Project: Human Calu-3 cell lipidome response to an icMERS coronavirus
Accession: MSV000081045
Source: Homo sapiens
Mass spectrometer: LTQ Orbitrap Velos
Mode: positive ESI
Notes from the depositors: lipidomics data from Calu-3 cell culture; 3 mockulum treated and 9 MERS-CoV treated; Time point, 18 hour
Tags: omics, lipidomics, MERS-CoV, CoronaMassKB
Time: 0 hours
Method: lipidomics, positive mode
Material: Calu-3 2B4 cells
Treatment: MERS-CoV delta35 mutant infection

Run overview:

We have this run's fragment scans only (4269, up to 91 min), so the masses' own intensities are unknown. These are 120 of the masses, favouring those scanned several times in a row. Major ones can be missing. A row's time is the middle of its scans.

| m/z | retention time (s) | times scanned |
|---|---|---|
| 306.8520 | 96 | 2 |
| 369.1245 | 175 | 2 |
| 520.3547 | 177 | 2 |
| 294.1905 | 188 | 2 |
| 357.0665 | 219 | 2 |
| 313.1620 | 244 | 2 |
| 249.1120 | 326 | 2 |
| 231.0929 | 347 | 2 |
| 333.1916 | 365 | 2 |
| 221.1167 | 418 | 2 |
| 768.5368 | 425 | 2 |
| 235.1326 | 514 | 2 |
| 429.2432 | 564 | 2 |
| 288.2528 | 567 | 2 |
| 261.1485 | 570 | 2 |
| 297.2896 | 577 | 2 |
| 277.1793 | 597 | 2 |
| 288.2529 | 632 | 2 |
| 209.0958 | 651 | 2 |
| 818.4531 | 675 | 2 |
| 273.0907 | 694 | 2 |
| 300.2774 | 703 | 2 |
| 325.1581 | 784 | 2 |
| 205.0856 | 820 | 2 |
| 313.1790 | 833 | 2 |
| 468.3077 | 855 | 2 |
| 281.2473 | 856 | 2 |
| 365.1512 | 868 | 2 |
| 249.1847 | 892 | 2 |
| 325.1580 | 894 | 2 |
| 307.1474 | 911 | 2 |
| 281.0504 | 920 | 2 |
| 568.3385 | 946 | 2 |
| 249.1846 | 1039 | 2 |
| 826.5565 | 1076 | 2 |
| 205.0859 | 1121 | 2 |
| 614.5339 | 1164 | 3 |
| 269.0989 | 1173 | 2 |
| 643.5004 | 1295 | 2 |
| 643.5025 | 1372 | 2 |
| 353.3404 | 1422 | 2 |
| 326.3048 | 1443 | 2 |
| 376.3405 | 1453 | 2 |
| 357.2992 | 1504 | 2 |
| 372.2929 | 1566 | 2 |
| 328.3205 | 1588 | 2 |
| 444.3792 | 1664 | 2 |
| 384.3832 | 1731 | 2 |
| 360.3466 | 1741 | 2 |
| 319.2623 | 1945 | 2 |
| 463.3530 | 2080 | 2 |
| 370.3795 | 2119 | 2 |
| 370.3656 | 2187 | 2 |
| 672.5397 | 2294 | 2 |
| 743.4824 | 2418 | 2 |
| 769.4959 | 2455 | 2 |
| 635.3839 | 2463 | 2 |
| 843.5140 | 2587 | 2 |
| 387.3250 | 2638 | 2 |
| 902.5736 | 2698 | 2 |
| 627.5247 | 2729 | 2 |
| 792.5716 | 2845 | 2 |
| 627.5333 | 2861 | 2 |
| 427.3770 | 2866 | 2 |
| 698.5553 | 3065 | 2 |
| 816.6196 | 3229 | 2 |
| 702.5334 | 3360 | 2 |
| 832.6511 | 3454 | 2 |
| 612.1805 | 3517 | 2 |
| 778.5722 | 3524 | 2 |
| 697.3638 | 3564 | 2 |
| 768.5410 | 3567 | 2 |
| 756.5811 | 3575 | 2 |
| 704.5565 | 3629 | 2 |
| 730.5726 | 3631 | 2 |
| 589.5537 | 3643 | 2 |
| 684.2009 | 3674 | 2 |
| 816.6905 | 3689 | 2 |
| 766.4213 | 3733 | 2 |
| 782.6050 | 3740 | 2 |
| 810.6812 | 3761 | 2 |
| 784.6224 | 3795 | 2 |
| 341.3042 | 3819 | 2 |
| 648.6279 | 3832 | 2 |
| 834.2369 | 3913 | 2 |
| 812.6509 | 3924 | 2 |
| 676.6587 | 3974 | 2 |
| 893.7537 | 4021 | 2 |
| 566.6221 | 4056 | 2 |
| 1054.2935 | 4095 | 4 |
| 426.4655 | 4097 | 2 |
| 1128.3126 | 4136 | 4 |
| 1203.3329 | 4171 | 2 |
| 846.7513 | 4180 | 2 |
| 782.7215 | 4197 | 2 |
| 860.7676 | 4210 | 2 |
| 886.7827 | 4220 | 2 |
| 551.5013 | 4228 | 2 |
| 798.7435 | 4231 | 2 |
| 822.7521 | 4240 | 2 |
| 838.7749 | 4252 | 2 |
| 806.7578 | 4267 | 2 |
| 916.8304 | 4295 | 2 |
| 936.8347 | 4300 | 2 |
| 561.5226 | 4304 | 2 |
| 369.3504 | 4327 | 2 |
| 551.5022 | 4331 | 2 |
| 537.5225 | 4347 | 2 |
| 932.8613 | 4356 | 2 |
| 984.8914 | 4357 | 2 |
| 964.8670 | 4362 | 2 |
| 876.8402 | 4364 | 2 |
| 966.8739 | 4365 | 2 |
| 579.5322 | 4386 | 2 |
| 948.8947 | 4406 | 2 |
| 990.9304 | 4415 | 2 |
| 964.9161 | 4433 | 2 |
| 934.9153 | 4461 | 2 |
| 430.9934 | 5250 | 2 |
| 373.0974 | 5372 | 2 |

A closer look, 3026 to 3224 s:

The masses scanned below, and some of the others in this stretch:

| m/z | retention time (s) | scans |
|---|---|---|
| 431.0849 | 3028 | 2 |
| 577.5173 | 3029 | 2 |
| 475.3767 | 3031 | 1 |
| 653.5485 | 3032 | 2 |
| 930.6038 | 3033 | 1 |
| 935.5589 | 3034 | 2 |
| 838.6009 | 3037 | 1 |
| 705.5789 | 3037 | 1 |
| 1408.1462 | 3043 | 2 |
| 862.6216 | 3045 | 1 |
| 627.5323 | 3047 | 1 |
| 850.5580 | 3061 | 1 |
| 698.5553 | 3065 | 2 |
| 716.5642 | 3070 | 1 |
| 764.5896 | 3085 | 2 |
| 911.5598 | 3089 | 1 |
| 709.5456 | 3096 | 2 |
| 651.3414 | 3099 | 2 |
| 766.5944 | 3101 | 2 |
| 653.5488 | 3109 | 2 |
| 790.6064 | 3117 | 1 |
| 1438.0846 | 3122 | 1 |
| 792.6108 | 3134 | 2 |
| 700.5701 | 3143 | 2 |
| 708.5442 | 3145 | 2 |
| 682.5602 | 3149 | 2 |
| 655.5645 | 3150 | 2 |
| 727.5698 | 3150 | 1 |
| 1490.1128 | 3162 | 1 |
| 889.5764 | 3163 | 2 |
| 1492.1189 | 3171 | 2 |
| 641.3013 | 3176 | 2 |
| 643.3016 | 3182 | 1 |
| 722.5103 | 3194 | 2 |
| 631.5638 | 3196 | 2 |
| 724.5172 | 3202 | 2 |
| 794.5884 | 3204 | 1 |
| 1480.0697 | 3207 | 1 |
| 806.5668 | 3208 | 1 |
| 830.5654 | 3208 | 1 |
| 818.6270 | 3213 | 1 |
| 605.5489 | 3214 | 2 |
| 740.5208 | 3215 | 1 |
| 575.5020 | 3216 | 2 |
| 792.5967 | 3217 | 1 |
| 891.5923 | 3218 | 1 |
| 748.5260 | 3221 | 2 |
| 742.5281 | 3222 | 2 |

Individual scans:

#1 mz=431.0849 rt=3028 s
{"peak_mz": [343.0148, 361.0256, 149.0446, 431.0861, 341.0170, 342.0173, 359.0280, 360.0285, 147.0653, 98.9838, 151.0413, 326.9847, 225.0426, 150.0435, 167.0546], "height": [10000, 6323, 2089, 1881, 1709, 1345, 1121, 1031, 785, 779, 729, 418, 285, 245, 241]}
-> Reads as metal adduct ion.

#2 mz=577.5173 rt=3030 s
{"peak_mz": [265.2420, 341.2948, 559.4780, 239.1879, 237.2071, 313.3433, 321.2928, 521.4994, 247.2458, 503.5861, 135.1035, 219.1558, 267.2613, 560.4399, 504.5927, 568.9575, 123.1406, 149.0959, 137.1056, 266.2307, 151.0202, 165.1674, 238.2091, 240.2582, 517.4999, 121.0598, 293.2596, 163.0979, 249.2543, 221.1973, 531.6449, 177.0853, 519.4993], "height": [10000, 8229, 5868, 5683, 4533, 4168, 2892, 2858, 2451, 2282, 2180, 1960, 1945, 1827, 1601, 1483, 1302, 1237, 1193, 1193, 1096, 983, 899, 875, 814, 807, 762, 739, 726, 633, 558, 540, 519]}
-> The ion is C37H69O4+. A better scan would help confirm this.

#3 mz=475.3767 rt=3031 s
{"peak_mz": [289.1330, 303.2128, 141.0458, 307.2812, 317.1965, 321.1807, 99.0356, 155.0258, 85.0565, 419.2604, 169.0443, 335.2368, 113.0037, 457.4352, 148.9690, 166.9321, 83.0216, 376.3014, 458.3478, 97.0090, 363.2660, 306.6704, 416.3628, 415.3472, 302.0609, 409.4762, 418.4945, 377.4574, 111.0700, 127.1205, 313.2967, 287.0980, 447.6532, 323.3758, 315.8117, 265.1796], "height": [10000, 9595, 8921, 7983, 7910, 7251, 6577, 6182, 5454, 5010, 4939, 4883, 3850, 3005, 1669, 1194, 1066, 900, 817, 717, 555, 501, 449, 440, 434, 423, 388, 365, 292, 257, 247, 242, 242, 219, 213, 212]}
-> The ion is C30H51O4+. A better scan would help confirm this. Much of the strong signal is not assigned to this ion.

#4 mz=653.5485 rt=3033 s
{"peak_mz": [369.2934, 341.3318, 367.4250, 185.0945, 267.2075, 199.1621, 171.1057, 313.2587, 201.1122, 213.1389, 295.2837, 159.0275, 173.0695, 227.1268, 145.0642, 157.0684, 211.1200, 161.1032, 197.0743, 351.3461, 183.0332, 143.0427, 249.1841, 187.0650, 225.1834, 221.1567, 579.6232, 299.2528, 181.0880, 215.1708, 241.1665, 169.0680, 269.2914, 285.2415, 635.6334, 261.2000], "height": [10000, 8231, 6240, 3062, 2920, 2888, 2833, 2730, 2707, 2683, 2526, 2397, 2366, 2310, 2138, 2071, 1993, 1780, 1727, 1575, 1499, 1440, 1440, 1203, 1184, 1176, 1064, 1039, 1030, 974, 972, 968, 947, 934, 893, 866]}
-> The ion is C43H73O4+. A better scan would help confirm this.

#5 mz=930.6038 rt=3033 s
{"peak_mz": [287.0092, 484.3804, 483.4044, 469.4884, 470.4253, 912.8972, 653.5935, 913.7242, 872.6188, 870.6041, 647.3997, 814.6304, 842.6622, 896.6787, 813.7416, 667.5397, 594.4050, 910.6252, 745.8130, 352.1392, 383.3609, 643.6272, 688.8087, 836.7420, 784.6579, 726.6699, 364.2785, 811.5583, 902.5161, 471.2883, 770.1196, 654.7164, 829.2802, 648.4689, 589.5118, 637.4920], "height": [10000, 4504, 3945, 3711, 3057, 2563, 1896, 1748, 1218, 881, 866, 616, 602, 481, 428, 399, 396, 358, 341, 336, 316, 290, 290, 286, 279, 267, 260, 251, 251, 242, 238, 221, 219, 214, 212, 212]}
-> A weak lead: PI 40:5, C49H85O13P, [M+NH4]+.

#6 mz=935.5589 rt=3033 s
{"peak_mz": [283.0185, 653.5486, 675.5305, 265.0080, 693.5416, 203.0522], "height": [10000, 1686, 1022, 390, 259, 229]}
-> Comes out with scan 5, and together they fit one molecule, C49H85O13P, as [M+NH4]+ there and [M+Na]+ here. [M+Na]+ of PI 40:5, C49H85O13P.

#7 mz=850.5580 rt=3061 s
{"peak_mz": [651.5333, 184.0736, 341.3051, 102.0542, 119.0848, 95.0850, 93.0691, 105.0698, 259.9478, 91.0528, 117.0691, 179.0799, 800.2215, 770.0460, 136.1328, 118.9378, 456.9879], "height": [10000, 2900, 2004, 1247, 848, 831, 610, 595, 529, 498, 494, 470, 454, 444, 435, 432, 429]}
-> [M+H]+ of C47H80NO10P; a weak lead is CCC=CCC=CCC=CCC=CCC=CCC=CCCC(=O)OC(COC(=O)CCCCCCCCCCCCCCCCC)COP(=O)(O)OCCNCC(=O)O or something close to it. Likely class: Glycerophospholipids.

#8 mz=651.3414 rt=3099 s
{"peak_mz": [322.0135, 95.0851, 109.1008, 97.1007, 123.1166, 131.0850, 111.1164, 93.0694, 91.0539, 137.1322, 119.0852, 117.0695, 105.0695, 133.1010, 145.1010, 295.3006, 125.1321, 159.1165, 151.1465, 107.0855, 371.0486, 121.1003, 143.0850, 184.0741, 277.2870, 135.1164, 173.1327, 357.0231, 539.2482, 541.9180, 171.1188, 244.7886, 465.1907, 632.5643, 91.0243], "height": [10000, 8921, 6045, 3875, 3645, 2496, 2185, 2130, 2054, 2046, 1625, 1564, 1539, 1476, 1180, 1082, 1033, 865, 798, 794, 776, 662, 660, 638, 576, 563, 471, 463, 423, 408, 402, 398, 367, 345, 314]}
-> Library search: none. Ranked ion formulas (unconfirmed): C40H47N2O6+, score 0.13. By mass alone: 131.0850 C10H11+, 123.1166 C9H15+, 109.1008 C8H13+, 97.1007 C7H13+, 95.0851 C7H11+.

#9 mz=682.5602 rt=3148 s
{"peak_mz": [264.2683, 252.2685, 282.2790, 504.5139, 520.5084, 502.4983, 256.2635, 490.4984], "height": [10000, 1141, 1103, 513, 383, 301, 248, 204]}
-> Likely the lipid HexCer 34:1;O2 (C40H77NO8, [M+H-H2O]+).

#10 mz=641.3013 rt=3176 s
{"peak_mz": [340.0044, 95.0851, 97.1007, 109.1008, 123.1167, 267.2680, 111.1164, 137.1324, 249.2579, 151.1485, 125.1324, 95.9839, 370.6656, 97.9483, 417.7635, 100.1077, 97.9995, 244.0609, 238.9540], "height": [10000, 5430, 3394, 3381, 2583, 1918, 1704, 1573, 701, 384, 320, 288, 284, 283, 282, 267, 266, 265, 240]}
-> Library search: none. No formula scored well. By mass alone: 123.1167 C9H15+, 111.1164 C8H15+, 109.1008 C8H13+, 97.1007 C7H13+, 95.0851 C7H11+.

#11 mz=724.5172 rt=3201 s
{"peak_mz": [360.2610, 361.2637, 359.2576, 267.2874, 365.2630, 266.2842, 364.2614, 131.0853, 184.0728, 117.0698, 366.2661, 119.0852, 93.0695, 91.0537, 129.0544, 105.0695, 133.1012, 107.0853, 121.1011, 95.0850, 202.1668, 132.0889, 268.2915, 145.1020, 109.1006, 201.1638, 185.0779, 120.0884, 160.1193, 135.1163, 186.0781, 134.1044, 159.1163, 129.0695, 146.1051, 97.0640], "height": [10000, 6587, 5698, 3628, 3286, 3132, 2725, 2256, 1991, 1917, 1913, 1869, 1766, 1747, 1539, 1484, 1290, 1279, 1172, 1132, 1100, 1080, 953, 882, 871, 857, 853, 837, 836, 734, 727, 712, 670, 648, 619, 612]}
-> The ion is C41H73NO7P+. Likely class: Glycerophospholipids. What was isolated is the M+2 isotope of that ion.

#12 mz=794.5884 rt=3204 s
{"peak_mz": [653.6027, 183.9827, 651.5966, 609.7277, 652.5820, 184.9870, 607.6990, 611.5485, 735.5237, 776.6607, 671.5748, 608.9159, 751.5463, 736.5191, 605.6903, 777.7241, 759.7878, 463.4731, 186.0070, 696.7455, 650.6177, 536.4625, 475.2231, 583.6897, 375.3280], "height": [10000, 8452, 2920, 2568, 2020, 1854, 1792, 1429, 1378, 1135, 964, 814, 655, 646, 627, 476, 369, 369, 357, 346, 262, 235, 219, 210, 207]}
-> Ion formula probably C42H85NO10P+. A better scan would help confirm this.

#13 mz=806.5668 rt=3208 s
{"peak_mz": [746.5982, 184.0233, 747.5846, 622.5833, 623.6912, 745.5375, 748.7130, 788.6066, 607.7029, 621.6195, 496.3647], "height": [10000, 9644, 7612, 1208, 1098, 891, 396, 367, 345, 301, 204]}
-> Ion formula probably C46H81NO8P+.

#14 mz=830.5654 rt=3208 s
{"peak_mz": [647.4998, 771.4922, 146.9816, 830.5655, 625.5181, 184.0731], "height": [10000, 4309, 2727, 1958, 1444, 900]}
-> Ion C46H82NNaO8P+, likely [M+Na]+ of C46H82NO8P; structure open. Likely class: Glycerophospholipids.

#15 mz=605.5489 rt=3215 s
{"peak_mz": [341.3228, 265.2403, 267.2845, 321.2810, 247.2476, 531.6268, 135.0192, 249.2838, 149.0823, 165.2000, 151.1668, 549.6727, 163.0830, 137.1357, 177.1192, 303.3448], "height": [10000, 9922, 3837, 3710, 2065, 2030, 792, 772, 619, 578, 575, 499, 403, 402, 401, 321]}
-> The ion is C39H73O4+. A better scan would help confirm this.

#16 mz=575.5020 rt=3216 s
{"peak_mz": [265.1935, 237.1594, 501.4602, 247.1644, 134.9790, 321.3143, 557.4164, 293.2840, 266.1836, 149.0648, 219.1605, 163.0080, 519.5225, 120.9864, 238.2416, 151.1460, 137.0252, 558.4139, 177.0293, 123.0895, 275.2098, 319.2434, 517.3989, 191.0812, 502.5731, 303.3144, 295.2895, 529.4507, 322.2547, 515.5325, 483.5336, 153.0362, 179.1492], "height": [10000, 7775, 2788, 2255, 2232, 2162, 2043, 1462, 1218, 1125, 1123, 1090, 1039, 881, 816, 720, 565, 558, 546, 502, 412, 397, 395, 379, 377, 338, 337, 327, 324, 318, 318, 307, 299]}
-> Ion formula probably C37H67O4+.

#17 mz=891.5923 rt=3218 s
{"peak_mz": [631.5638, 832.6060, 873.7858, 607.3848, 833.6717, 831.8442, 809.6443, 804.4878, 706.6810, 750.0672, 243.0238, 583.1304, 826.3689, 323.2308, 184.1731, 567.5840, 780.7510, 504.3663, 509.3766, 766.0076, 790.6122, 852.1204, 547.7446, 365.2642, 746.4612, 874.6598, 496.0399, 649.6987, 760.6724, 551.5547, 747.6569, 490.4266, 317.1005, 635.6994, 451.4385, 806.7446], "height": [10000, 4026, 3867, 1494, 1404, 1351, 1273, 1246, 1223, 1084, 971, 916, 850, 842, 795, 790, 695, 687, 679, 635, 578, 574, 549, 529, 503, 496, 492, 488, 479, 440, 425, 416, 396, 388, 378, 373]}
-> A weak lead: PI 38:2, C47H87O13P, [M+H]+. Much of the strong signal is not assigned to this ion.

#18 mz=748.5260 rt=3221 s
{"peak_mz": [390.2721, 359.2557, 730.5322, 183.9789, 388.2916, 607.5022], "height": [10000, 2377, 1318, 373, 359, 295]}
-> Ion formula probably C43H75NO7P+.

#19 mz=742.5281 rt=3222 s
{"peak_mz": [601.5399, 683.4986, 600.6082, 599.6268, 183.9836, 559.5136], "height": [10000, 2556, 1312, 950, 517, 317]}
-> Ion formula probably C41H75NO8P+. What was isolated is the M+2 isotope of that ion.

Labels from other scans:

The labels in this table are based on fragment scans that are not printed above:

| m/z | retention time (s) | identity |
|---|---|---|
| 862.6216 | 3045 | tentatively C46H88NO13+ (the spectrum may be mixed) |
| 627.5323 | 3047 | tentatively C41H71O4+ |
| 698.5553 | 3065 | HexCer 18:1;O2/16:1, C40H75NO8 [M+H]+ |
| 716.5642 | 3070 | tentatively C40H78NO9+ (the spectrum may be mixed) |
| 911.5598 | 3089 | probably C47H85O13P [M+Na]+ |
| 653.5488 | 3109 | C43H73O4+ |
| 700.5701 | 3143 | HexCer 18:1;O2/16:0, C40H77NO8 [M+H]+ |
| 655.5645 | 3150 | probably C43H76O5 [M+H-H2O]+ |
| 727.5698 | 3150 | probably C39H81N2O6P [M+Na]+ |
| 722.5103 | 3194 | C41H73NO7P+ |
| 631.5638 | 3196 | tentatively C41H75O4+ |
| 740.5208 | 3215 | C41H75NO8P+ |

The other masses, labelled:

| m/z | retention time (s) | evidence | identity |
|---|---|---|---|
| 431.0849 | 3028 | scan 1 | probably a metal adduct ion |
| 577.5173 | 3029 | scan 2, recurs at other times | probably C37H69O4+ (perhaps background, or a peak's tail) |
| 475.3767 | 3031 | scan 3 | probably C30H51O4+ (the spectrum may be mixed) |
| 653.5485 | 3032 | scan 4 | probably C43H73O4+ |
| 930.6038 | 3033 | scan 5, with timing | probably [M+NH4]+ of the molecule that gives 935.5589 (PI 40:5) |
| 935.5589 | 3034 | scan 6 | PI 40:5, C49H85O13P [M+Na]+ |
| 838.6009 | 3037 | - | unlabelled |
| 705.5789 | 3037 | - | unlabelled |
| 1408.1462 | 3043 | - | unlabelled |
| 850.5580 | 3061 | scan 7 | tentatively CCC=CCC=CCC=CCC=CCC=CCC=CCCC(=O)OC(COC(=O)CCCCCCCCCCCCCCCCC)COP(=O)(O)OCCNCC(=O)O or an isomer, C47H80NO10P [M+H]+ |
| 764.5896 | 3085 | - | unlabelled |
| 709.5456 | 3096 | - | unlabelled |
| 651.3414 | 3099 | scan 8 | unlabelled |
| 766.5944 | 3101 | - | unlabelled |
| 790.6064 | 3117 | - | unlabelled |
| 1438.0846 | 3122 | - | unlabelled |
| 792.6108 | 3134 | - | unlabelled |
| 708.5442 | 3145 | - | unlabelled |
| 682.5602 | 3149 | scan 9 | likely HexCer 34:1;O2, C40H77NO8 [M+H-H2O]+ |
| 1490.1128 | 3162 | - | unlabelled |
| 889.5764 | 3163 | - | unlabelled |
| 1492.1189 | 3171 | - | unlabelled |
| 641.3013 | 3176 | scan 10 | unlabelled |
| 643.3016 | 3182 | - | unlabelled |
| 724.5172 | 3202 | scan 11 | perhaps an isotope peak of C41H73NO7P+ |
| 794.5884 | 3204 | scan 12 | tentatively C42H85NO10P+ |
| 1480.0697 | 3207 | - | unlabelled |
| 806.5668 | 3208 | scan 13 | tentatively C46H81NO8P+ |
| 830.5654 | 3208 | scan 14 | probably C46H82NO8P [M+Na]+ |
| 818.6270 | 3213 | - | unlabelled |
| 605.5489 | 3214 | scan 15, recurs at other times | probably C39H73O4+ (perhaps background, or a peak's tail) |
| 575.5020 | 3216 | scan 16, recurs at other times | tentatively C37H67O4+ (perhaps background, or a peak's tail) |
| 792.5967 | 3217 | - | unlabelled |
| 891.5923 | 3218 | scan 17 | tentatively PI 38:2, C47H87O13P [M+H]+ (the spectrum may be mixed) |
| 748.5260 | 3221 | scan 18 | tentatively C43H75NO7P+ |
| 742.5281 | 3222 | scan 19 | perhaps an isotope peak of C41H75NO8P+ |

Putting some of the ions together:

- At 3034 s, 2 masses probably come from one molecule, PI 40:5 (C49H85O13P): 935.5589 [M+Na]+ and 930.6038 [M+NH4]+.